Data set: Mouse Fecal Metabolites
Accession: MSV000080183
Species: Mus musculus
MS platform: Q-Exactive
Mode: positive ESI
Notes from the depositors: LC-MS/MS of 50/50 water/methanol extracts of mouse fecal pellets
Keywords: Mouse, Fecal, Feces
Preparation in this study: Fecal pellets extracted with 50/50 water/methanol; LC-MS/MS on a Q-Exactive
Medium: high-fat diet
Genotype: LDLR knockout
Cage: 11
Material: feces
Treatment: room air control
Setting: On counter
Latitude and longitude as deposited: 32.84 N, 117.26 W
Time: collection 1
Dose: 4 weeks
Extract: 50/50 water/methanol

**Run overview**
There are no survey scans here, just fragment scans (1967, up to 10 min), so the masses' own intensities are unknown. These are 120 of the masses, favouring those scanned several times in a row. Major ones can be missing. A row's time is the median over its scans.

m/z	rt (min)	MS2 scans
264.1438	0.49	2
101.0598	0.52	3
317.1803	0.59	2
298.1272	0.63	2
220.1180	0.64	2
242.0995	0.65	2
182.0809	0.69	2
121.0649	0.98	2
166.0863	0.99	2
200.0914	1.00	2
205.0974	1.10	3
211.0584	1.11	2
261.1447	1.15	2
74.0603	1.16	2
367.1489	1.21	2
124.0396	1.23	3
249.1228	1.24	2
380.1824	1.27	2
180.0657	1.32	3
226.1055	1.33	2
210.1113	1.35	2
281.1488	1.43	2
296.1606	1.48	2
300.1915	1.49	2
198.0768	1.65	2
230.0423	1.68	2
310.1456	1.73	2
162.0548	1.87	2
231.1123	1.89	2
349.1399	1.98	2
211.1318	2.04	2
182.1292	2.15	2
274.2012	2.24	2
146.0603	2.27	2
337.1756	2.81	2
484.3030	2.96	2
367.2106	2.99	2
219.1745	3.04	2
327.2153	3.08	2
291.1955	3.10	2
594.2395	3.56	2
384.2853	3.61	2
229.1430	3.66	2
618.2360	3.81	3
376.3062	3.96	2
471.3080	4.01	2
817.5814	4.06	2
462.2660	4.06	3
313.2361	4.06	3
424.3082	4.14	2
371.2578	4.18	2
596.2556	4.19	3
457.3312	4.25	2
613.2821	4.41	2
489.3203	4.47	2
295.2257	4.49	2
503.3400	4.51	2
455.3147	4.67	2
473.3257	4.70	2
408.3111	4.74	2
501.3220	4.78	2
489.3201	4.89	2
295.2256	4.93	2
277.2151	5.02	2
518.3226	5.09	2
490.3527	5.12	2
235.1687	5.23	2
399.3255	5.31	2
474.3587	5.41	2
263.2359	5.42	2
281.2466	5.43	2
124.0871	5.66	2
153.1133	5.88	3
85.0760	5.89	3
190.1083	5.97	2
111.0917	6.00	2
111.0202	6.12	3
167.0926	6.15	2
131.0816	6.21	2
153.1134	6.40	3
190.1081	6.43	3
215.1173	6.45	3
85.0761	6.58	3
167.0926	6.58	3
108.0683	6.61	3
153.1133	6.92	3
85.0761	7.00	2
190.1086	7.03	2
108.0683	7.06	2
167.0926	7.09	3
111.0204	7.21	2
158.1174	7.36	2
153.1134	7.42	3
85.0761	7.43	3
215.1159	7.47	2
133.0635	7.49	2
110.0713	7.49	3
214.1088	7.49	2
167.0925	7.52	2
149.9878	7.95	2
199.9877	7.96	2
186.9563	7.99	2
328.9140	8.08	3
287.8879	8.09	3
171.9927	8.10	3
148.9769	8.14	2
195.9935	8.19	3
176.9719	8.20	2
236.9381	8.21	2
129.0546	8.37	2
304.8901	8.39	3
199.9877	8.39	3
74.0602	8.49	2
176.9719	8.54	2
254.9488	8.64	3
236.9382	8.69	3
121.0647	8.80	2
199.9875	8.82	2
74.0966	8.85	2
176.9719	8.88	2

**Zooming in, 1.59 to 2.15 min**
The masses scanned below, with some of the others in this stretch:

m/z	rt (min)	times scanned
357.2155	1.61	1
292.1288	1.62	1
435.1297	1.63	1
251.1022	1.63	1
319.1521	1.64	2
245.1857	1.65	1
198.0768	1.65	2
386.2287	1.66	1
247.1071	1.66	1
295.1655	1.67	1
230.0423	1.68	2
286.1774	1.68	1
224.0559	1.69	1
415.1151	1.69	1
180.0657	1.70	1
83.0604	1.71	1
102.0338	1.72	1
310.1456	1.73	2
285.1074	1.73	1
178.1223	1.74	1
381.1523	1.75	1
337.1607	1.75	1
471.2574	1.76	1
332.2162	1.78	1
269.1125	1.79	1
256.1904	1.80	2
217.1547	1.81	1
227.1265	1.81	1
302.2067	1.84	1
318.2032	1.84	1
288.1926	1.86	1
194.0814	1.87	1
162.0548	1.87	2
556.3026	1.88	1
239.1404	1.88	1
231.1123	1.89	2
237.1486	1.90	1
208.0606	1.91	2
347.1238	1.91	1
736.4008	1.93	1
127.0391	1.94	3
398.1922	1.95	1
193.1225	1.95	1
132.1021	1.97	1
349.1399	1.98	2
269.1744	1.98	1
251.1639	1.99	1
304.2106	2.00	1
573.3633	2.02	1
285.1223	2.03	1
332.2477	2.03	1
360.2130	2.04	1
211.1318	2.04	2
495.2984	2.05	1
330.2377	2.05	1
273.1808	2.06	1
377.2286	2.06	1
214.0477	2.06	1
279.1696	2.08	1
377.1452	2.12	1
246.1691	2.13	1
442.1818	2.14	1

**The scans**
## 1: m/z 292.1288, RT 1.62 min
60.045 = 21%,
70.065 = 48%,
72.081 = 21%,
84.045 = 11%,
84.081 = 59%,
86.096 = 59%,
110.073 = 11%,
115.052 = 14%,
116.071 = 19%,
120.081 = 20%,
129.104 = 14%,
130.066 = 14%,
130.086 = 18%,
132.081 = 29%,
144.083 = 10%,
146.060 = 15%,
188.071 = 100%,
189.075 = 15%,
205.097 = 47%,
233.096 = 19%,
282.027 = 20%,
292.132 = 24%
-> Assigned product ions: 205.097 C11H13N2O2+, 188.071 C11H10NO2+, 132.081 C9H10N+, 86.096 C5H12N+, 84.081 C5H10N+, 70.065 C4H8N+. Likely NC(CO)C(=O)NC(Cc1c[nH]c2ccccc12)C(=O)O or a close isomer (C14H17N3O4, [M+H]+). (p = 0.71) Likely class: Carboxylic acids and derivatives.

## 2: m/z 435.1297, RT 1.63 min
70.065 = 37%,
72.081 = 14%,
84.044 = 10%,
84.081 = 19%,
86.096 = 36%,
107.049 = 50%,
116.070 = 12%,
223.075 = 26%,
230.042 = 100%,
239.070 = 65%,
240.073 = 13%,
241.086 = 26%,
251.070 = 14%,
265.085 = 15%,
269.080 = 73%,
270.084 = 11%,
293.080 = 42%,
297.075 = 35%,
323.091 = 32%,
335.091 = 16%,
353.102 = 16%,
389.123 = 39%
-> Tentative formulas, best first: C22H19N4O6+ 0.14. Mass differences fit CH2O2 to 389.123. Low-mass fragments fit 116.070 C5H10NO2+, 86.096 C5H12N+, 84.081 C5H10N+, 72.081 C4H10N+, 70.065 C4H8N+.

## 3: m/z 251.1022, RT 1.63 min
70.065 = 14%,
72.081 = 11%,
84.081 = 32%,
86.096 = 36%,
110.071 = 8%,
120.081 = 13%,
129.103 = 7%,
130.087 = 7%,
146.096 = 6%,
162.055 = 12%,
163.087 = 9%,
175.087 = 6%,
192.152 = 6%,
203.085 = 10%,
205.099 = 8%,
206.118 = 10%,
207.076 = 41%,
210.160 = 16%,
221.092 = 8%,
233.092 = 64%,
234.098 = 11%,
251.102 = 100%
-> Assigned product ions: 233.092 C12H13N2O3+, 207.076 C10H11N2O3+, 84.081 C5H10N+. The ion is C12H15N2O4+. (p = 0.96)

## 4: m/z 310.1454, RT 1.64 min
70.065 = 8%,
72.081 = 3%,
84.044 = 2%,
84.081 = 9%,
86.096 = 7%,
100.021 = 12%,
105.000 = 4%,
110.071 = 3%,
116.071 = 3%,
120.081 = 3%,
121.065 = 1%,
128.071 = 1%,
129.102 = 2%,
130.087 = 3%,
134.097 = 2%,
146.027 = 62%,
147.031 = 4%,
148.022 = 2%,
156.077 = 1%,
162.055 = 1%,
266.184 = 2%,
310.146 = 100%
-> Tentative formulas, best first: C16H24NO3S+ 0.53. If right, neutral C16H23NO3S, [M+H]+. Low-mass fragments fit 86.096 C5H12N+, 84.081 C5H10N+, 72.081 C4H10N+, 70.065 C4H8N+.

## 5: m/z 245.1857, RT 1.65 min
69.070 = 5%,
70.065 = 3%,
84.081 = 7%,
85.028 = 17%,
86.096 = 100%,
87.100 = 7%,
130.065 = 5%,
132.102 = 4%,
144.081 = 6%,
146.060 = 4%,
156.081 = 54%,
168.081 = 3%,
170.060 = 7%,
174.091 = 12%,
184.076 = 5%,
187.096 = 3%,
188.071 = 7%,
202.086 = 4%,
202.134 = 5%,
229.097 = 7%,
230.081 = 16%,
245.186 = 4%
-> Fragments: 130.065 C9H8N+, 86.096 C5H12N+, 85.028 C4H5O2+, 84.081 C5H10N+. Likely Leucylleucine, CC(C)CC(N)C(=O)NC(CC(C)C)C(=O)O or a close isomer (C12H24N2O3, [M+H]+). (p = 0.73) Likely class: Carboxylic acids and derivatives.

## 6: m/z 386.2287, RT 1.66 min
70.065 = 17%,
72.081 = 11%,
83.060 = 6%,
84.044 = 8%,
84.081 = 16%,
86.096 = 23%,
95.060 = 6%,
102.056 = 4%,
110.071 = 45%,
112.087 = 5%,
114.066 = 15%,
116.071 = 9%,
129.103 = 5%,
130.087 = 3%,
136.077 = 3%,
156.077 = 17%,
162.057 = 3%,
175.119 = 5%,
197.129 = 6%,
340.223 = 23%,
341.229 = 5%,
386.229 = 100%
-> Assigned ions: 340.223 C17H30N3O4+, 156.077 C6H10N3O2+, 110.071 C5H8N3+, 86.096 C5H12N+, 84.081 C5H10N+, 70.065 C4H8N+. Tentative composition C18H32N3O6+. (p = 0.74)

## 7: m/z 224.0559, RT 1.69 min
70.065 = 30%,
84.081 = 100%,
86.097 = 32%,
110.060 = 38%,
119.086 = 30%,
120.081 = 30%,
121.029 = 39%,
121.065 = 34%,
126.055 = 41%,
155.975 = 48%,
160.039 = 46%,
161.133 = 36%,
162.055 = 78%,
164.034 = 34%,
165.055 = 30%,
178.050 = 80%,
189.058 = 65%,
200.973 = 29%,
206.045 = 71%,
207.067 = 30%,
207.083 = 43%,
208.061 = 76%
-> Peaks explained: 206.045 C10H8NO4+, 178.050 C9H8NO3+, 162.055 C9H8NO2+. Tentative composition C10H10NO5+.

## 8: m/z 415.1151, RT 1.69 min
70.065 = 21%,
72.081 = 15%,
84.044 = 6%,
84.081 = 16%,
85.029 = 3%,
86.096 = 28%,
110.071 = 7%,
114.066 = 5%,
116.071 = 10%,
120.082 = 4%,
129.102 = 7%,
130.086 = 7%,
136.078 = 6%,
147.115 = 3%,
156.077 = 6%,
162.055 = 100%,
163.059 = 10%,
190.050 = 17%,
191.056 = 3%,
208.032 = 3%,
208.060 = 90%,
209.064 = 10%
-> Assigned ions: 208.060 C10H10NO4+, 162.055 C9H8NO2+. Tentative composition C20H19N2O8+. (p = 0.71)

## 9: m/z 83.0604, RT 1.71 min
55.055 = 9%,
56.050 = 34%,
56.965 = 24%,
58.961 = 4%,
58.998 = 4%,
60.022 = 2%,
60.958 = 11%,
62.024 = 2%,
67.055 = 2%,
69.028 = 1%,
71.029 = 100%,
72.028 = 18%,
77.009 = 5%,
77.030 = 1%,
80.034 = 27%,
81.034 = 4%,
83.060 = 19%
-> Mass differences fit HCN to 56.050. Low-mass fragments fit 56.050 C3H6N+, 55.055 C4H7+.

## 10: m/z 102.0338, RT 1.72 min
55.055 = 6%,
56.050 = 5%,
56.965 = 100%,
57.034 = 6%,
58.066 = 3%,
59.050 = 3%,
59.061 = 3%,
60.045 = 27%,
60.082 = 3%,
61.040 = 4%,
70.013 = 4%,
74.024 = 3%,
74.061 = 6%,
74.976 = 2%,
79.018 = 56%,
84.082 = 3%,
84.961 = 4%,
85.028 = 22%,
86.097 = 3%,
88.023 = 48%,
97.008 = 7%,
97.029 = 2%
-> Not annotated.

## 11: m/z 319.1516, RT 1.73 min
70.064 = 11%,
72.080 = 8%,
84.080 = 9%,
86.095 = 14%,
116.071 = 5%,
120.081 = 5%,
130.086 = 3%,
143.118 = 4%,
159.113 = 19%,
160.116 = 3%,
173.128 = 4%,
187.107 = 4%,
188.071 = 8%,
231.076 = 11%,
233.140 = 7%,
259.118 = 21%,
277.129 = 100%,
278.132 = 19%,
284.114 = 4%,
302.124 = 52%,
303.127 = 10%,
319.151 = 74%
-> Tentative formulas, best first: C13H23N2O7+ 0.33. Mass differences fit NH3 to 302.124. Low-mass fragments fit 116.071 C5H10NO2+, 86.095 C5H12N+, 84.080 C5H10N+, 72.080 C4H10N+, 70.064 C4H8N+.

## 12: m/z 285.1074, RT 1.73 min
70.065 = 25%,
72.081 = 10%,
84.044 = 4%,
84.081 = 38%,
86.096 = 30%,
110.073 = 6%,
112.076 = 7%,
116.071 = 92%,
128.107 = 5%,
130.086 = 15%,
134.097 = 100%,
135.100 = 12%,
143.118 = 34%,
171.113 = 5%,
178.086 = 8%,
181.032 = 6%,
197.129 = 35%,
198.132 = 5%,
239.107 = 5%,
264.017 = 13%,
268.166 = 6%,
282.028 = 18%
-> Tentative formulas, best first: C12H17N2O6+ 0.21. Low-mass fragments fit 134.097 C9H12N+, 116.071 C5H10NO2+, 86.096 C5H12N+, 84.081 C5H10N+, 70.065 C4H8N+.

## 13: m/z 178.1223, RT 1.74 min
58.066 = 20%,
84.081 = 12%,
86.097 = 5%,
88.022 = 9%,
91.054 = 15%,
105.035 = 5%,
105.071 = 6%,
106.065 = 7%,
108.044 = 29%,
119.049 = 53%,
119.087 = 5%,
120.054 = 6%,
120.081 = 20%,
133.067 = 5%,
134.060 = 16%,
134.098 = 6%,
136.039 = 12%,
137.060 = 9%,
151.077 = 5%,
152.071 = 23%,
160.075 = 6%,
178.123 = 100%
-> Assigned product ions: 120.081 C8H10N+, 119.049 C8H7O+, 108.044 C6H6NO+, 58.066 C3H8N+. Likely formula C11H15NO ([M+H]+, ion C11H16NO+). (p = 0.80)

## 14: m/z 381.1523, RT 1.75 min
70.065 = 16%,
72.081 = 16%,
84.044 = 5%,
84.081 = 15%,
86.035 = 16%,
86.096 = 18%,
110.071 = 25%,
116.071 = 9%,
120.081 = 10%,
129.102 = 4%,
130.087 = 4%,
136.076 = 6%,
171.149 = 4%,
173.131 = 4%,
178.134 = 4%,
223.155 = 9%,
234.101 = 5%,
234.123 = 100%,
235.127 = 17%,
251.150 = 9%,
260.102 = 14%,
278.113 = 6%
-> Low-mass fragments fit 116.071 C5H10NO2+, 86.096 C5H12N+, 84.081 C5H10N+, 72.081 C4H10N+, 70.065 C4H8N+.

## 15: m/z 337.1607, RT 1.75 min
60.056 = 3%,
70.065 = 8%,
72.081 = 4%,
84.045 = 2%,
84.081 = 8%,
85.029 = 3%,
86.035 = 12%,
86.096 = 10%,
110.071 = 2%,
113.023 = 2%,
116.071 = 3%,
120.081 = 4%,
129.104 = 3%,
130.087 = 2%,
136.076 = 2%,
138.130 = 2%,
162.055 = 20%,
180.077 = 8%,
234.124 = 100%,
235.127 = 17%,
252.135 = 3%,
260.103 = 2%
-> Reads as metal adduct ion. (p = 0.54)

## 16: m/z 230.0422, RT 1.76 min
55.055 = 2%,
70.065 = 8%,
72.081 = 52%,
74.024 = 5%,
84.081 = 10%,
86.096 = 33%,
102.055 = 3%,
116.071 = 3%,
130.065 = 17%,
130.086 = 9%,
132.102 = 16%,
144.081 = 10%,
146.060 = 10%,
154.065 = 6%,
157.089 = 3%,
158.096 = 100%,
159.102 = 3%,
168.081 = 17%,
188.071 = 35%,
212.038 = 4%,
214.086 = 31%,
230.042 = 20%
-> The ion is C10H9NNaO4+. This ion alone may not settle the call. Much of the strong signal is not assigned to this ion.

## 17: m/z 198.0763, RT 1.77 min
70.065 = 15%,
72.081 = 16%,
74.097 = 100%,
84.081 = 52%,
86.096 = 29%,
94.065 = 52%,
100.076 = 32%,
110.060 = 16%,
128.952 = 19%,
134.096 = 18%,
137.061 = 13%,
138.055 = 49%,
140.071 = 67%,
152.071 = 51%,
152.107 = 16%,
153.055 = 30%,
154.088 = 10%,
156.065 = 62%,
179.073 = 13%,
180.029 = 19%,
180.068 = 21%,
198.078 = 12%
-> Assigned ions: 156.065 C7H10NO3+, 140.071 C7H10NO2+, 94.065 C6H8N+, 84.081 C5H10N+. Likely formula C9H11NO4 ([M+H]+, ion C9H12NO4+). (p = 0.72)

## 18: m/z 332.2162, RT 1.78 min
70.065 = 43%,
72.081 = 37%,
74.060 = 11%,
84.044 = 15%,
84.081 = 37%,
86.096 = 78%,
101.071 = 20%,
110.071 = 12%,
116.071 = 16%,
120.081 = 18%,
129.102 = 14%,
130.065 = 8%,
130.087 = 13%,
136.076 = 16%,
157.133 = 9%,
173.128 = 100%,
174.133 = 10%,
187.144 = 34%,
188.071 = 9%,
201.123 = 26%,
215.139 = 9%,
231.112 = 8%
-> Assigned product ions: 173.128 C8H17N2O2+, 86.096 C5H12N+. Likely formula C15H29N3O5 ([M+H]+, ion C15H30N3O5+). (p = 0.98)

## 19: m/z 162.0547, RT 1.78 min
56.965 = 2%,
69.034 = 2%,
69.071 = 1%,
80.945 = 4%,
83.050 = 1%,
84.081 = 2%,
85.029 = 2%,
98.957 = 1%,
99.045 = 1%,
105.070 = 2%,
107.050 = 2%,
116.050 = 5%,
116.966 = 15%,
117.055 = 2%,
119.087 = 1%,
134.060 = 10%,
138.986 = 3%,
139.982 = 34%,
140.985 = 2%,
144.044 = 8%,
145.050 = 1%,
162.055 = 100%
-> Fragments: 144.044 C9H6NO+, 134.060 C8H8NO+, 116.050 C8H6N+, 85.029 C4H5O2+. Likely formula C9H7NO2 ([M+H]+, ion C9H8NO2+).

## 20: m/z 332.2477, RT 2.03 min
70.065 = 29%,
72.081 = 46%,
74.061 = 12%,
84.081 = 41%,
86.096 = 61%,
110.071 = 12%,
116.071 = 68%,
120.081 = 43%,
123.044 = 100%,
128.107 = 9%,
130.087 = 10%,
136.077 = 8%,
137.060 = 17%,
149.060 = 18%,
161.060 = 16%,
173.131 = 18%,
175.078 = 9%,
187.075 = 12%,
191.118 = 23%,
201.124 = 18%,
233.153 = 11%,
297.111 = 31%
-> Low-mass fragments fit 120.081 C8H10N+, 116.071 C5H10NO2+, 86.096 C5H12N+, 84.081 C5H10N+, 72.081 C4H10N+.

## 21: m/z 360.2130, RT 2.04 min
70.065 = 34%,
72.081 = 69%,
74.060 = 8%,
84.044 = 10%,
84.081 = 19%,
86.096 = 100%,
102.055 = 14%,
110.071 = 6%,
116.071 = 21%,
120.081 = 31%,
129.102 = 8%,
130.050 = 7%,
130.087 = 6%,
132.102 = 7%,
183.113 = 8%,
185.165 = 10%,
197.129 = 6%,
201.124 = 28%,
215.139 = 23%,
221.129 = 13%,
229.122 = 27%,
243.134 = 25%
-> Assigned ions: 229.122 C15H17O2+, 201.124 C9H17N2O3+, 120.081 C8H10N+, 86.096 C5H12N+, 72.081 C4H10N+, 70.065 C4H8N+. Tentatively Glu-Val-Ile, CCC(C)C(NC(=O)C(NC(=O)C(N)CCC(=O)O)C(C)C)C(=O)O or a related isomer (C16H29N3O6, [M+H]+). (p = 0.51) Likely class: Carboxylic acids and derivatives.

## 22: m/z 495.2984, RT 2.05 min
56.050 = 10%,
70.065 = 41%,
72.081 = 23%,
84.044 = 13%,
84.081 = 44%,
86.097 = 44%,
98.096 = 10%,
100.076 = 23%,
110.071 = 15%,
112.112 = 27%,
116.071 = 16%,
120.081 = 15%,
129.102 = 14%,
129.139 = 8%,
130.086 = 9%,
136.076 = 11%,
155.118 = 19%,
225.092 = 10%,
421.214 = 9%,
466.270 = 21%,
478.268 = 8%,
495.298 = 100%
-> Peaks explained: 86.097 C5H12N+, 84.081 C5H10N+, 70.065 C4H8N+. Likely formula C28H38N4O4 ([M+H]+, ion C28H39N4O4+). (p = 0.79).
Structure candidates for C28H38N4O4 [M+H]+, most likely first: O=C1CC2NCCCNCCCCN(CCCN1)C(=O)CCc1ccc(O)c(c1)Oc1ccc2cc1 (in silico): 0.17; none of these: 0.83

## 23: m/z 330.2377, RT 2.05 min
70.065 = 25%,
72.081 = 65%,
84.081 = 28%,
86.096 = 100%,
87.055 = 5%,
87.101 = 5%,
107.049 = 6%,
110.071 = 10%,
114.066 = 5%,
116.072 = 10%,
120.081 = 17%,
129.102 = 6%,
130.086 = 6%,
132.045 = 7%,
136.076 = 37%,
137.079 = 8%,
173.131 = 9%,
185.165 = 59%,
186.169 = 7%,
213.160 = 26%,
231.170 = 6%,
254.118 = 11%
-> Fragment formulas: 86.096 C5H12N+, 72.081 C4H10N+. Likely formula C16H31N3O4 ([M+H]+, ion C16H32N3O4+). (p = 0.96).
Structure candidates for C16H31N3O4 [M+H]+, most likely first: Leu-Val-Val, CC(C)CC(N)C(=O)NC(C(=O)NC(C(=O)O)C(C)C)C(C)C: 0.11; Ile-Val-Val, CCC(C)C(N)C(=O)NC(C(=O)NC(C(=O)O)C(C)C)C(C)C: 0.05; Val-Ile-Val, CCC(C)C(NC(=O)C(N)C(C)C)C(=O)NC(C(=O)O)C(C)C: 0.05; Val-Leu-Val, CC(C)CC(NC(=O)C(N)C(C)C)C(=O)NC(C(=O)O)C(C)C: 0.03; none of these: 0.76

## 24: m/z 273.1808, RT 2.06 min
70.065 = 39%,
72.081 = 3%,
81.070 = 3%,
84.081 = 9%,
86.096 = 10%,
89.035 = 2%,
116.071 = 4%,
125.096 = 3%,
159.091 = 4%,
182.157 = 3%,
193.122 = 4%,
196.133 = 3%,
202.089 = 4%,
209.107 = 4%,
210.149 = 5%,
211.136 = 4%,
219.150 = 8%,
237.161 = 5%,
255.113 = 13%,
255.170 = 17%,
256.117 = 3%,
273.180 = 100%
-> Fragment formulas: 255.170 C13H23N2O3+, 237.161 C13H21N2O2+, 219.150 C13H19N2O+, 86.096 C5H12N+, 84.081 C5H10N+, 70.065 C4H8N+. Tentative composition C13H25N2O4+. (p = 0.78)

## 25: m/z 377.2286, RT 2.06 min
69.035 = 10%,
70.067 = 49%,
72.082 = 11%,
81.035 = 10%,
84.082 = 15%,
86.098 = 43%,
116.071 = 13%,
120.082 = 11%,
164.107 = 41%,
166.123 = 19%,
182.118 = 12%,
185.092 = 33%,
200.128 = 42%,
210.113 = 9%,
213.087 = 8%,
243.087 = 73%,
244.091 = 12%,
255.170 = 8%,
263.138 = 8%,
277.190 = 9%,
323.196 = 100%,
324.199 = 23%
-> Tentative composition C17H33N2O7+. A better scan would help confirm this. (p = 0.69)

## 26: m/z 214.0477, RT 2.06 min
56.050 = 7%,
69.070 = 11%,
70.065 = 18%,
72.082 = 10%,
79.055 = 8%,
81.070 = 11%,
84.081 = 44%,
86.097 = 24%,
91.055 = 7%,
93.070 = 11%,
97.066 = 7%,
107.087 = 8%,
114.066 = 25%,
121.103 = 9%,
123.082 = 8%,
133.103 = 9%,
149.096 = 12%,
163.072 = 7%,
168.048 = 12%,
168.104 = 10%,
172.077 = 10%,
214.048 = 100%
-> Assigned product ions: 93.070 C7H9+, 79.055 C6H7+, 56.050 C3H6N+. Tentative composition C10H9NNaO3+.

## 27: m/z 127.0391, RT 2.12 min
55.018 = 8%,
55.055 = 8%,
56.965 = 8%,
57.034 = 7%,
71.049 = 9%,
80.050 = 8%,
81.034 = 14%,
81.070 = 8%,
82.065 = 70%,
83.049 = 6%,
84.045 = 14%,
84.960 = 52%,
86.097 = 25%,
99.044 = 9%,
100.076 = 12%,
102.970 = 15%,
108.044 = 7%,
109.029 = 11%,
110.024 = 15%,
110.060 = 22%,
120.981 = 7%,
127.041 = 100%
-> Mass differences fit H2O to 109.029, CO to 99.044, CH2O2 to 81.034. Low-mass fragments fit 57.034 C3H5O+, 55.055 C4H7+, 55.018 C3H3O+.

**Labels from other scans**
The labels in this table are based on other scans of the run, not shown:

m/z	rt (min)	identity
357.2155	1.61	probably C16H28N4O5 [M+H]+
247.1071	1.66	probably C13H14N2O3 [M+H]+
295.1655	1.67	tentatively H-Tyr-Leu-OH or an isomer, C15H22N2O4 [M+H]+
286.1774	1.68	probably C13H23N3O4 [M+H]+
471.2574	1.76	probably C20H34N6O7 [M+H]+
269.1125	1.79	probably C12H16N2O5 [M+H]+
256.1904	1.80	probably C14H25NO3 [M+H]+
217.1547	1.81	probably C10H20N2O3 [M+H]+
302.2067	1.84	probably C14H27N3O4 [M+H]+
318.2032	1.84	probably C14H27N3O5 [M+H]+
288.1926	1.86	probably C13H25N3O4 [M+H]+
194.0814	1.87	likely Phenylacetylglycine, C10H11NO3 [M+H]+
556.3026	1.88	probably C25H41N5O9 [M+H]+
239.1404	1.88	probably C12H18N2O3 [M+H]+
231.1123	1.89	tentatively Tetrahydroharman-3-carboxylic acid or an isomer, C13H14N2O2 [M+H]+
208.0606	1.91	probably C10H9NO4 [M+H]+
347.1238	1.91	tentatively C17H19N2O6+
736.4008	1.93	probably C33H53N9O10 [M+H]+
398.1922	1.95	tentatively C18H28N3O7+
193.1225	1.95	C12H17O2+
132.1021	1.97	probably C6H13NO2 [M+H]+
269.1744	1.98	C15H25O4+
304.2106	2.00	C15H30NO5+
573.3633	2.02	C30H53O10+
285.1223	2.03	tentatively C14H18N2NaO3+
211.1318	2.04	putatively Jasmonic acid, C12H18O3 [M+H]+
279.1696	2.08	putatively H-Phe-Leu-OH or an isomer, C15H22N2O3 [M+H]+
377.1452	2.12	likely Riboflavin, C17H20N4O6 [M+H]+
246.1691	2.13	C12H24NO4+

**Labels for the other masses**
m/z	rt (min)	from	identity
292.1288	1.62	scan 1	likely NC(CO)C(=O)NC(Cc1c[nH]c2ccccc12)C(=O)O or an isomer, C14H17N3O4 [M+H]+
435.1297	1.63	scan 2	unlabelled
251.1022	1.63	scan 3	C12H15N2O4+
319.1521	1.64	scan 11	unlabelled
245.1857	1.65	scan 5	likely Leucylleucine or an isomer, C12H24N2O3 [M+H]+
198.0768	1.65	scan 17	probably C9H11NO4 [M+H]+
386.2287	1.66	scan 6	tentatively C18H32N3O6+
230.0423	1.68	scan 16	probably C10H9NNaO4+ (the spectrum may be mixed)
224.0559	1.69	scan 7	tentatively C10H10NO5+
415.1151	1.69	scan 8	tentatively C20H19N2O8+
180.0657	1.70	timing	probably [M+H-H2O]+ of the molecule that gives 198.0768 (C9H11NO4)
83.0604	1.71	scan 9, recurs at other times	unlabelled (perhaps background, or a peak's tail)
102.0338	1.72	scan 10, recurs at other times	unlabelled (perhaps background, or a peak's tail)
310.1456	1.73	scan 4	unlabelled
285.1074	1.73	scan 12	unlabelled
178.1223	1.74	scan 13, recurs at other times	probably C11H15NO [M+H]+ (perhaps background, or a peak's tail)
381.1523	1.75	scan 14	unlabelled
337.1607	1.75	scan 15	probably a metal adduct ion
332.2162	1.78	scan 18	probably C15H29N3O5 [M+H]+
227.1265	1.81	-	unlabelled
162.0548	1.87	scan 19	probably C9H7NO2 [M+H]+
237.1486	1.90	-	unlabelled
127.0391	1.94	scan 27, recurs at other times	unlabelled (perhaps background, or a peak's tail)
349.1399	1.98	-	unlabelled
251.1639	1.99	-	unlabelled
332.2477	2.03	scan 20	unlabelled
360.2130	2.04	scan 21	tentatively Glu-Val-Ile or an isomer, C16H29N3O6 [M+H]+
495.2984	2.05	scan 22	probably C28H38N4O4 [M+H]+
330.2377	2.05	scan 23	probably C16H31N3O4 [M+H]+
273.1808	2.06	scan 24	tentatively C13H25N2O4+
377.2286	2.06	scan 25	tentatively C17H33N2O7+
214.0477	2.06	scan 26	tentatively C10H9NNaO3+
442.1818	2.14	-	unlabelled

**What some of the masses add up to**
- At 1.65 min, 2 masses probably come from one molecule, C9H11NO4: 198.0768 [M+H]+ and 180.0657 [M+H-H2O]+.